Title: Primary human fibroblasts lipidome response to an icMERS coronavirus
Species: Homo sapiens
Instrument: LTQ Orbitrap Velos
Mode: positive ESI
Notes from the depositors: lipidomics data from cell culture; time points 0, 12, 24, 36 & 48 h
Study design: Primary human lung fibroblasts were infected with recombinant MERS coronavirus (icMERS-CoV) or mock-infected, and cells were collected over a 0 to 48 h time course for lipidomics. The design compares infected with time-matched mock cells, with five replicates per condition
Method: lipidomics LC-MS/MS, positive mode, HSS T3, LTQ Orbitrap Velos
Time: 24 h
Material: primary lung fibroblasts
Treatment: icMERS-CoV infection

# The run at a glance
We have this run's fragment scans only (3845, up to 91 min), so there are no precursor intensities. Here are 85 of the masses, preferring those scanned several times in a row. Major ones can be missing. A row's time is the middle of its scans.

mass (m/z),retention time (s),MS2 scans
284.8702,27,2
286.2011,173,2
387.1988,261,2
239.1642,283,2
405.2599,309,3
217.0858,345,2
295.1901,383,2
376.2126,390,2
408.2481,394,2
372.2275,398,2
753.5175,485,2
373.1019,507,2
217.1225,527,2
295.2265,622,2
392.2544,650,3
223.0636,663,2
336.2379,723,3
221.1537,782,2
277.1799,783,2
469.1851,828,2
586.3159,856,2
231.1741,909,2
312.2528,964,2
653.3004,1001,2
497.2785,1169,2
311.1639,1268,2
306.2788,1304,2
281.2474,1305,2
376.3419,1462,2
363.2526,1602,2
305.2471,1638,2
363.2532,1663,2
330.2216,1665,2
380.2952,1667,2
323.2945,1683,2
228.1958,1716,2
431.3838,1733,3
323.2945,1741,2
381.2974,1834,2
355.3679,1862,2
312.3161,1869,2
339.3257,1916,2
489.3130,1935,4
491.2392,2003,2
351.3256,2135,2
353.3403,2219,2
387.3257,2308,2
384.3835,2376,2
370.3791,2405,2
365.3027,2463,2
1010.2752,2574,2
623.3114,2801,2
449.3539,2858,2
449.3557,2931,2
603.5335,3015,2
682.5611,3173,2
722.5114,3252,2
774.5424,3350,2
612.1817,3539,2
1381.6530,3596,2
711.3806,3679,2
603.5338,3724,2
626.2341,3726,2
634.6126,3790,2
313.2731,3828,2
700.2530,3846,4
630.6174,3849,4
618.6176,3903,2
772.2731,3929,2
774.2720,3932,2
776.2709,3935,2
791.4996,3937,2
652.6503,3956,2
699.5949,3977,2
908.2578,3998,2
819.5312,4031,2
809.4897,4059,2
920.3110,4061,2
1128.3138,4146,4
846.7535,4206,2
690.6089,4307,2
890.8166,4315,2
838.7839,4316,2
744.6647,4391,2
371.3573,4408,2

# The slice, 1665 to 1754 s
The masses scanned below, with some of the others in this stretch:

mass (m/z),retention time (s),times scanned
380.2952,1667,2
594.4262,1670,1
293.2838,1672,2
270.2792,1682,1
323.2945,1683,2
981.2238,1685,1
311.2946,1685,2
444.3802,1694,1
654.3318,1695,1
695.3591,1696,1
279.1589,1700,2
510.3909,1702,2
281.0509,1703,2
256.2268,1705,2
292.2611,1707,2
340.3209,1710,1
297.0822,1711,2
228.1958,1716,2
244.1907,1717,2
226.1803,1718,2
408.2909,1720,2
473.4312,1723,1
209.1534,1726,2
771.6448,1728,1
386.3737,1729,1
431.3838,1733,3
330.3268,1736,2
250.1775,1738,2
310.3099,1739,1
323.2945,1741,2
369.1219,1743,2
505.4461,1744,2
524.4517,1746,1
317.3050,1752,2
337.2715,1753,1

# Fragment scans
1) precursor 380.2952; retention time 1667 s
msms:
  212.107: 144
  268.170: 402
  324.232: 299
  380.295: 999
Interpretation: Likely formula C26H37NO ([M+H]+, ion C26H38NO+).
Ranked candidates for C26H37NO [M+H]+: 2-phenyl-N-(2,4,6-tritert-butylphenyl)acetamide, CC(C)(C)c1cc(C(C)(C)C)c(NC(=O)Cc2ccccc2)c(C(C)(C)C)c1, p=22% | Cc1ccc(C(=O)Nc2c(C(C)(C)C)cc(C(C)(C)C)cc2C(C)(C)C)cc1 (in silico), p=4% | none of these, p=74%
Annotated peaks: 380.295 C26H38NO+ (precursor) | 324.232 C22H30NO+ | 268.170 C18H22NO+ | 212.107 C14H14NO+

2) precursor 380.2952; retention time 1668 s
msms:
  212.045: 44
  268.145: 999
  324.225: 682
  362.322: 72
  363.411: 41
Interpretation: Composition C26H38NO+; not identified further. A better scan would help confirm this. Much of the strong signal is not assigned to this ion.

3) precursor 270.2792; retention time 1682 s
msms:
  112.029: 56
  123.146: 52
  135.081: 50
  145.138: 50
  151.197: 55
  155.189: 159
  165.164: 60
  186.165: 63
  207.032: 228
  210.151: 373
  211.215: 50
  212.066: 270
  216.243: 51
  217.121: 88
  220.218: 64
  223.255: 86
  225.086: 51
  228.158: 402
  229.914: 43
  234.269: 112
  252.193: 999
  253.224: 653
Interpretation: Unassigned.

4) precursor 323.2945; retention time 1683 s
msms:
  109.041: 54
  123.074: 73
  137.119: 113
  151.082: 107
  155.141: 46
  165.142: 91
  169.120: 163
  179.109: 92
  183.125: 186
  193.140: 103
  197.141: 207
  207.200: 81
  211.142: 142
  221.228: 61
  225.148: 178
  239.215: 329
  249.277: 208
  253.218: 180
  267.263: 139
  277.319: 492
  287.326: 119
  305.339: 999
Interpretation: Composition C21H39O2+; not identified further. A better scan would help confirm this. Much of the strong signal is not assigned to this ion.

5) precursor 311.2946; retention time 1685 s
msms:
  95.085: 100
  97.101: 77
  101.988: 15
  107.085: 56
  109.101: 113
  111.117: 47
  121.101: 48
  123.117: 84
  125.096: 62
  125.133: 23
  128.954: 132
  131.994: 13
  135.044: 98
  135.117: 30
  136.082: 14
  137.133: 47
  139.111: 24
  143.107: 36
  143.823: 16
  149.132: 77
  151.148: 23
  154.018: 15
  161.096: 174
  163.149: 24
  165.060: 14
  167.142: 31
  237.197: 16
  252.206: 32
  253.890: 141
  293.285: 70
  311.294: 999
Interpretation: Likely formula C20H38O2 ([M+H]+, ion C20H39O2+).
Annotated peaks: 311.294 C20H39O2+ (precursor) | 293.285 C20H37O+ | 167.142 C11H19O+ | 151.148 C11H19+ | 149.132 C11H17+ | 143.107 C8H15O2+ | 139.111 C9H15O+ | 137.133 C10H17+ | 135.117 C10H15+ | 125.133 C9H17+ | 125.096 C8H13O+ | 123.117 C9H15+ | 121.101 C9H13+ | 111.117 C8H15+ | 109.101 C8H13+ | 107.085 C8H11+ | 97.101 C7H13+ | 95.085 C7H11+

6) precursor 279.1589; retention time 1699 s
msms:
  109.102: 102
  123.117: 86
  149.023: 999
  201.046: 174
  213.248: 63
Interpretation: Likely formula C16H22O4 ([M+H]+, ion C16H23O4+). Likely class: Benzene and substituted derivatives.
Annotated peaks: 149.023 C8H5O3+ | 123.117 C9H15+ | 109.102 C8H13+

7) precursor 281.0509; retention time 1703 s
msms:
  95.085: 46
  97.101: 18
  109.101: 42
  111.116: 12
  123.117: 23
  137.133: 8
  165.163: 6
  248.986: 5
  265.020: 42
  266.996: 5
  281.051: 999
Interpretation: Unassigned.

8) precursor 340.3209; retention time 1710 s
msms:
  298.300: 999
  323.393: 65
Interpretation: Best ion formula, uncertain: C21H42NO2+. Much of the strong signal is not assigned to this ion.

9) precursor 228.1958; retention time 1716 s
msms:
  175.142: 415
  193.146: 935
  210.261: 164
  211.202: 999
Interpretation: Composition C13H26NO2+; not identified further. A better scan would help confirm this. Much of the strong signal is not assigned to this ion.

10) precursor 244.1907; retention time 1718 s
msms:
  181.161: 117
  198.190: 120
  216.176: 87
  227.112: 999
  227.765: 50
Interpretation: Best ion formula, uncertain: C13H26NO3+. Much of the strong signal is not assigned to this ion.

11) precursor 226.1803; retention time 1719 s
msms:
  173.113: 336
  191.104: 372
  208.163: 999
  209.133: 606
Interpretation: Composition C13H24NO2+; not identified further. A better scan would help confirm this. Much of the strong signal is not assigned to this ion.

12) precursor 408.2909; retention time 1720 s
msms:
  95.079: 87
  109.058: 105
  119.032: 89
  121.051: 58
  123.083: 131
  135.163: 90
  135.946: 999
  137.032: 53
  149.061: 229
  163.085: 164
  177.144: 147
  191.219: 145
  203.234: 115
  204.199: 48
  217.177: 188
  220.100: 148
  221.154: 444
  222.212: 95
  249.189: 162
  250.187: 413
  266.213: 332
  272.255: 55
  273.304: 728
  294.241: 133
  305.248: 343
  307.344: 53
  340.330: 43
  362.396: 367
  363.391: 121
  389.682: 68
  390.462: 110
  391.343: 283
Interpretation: Composition C24H42NO2S+; not identified further. A better scan would help confirm this. Much of the strong signal is not assigned to this ion.

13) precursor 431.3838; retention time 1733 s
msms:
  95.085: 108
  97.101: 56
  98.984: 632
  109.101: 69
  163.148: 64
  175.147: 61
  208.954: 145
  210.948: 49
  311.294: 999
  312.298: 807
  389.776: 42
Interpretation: Small ions: 163.148 C12H19+, 109.101 C8H13+, 97.101 C7H13+, 95.085 C7H11+.

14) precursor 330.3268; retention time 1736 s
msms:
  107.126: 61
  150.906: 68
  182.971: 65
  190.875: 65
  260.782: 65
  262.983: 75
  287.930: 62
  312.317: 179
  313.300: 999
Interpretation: Neutral losses: NH3 to 313.300, H2O to 312.317.

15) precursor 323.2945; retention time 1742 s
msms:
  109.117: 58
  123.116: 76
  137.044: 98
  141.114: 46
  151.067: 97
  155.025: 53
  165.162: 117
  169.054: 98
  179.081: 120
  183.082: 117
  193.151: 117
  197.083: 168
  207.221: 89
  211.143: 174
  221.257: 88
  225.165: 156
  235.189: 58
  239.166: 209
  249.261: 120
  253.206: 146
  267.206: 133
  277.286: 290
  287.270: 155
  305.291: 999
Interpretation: Composition C21H39O2+; not identified further. A better scan would help confirm this. Much of the strong signal is not assigned to this ion.

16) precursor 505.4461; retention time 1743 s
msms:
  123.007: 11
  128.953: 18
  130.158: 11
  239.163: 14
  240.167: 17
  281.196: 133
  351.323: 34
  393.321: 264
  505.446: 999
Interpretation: Candidate ion formulas, none certain: C29H61O6+, score 0.44.

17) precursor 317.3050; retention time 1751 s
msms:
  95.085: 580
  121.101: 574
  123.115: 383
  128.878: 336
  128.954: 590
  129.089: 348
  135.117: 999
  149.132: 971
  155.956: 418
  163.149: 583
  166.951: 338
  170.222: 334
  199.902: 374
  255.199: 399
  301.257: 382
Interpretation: Best ion formula, uncertain: C19H41O3+.

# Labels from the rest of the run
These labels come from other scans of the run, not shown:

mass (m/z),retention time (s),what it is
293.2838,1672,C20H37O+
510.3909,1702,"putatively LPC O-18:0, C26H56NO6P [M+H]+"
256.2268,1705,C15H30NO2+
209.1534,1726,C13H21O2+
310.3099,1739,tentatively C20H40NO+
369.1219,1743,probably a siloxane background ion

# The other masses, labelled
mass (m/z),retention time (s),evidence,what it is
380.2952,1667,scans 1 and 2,probably C26H37NO [M+H]+
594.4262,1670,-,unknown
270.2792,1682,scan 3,unknown
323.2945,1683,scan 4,probably C21H39O2+ (the spectrum may be mixed)
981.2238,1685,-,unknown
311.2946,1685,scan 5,probably C20H38O2 [M+H]+
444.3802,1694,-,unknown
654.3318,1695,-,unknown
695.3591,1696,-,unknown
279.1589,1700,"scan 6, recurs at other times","probably C16H22O4 [M+H]+ (perhaps background, or a peak's tail)"
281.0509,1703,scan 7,unknown
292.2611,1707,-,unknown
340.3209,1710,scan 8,tentatively C21H42NO2+ (the spectrum may be mixed)
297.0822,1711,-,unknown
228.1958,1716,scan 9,probably C13H26NO2+ (the spectrum may be mixed)
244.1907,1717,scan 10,tentatively C13H26NO3+ (the spectrum may be mixed)
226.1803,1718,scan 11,probably C13H24NO2+ (the spectrum may be mixed)
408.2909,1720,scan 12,probably C24H42NO2S+ (the spectrum may be mixed)
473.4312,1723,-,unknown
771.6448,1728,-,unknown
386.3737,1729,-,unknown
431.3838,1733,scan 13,unknown
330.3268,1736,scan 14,unknown
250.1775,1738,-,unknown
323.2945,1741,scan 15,probably C21H39O2+ (the spectrum may be mixed)
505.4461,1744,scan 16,unknown
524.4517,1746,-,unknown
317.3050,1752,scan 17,tentatively C19H41O3+
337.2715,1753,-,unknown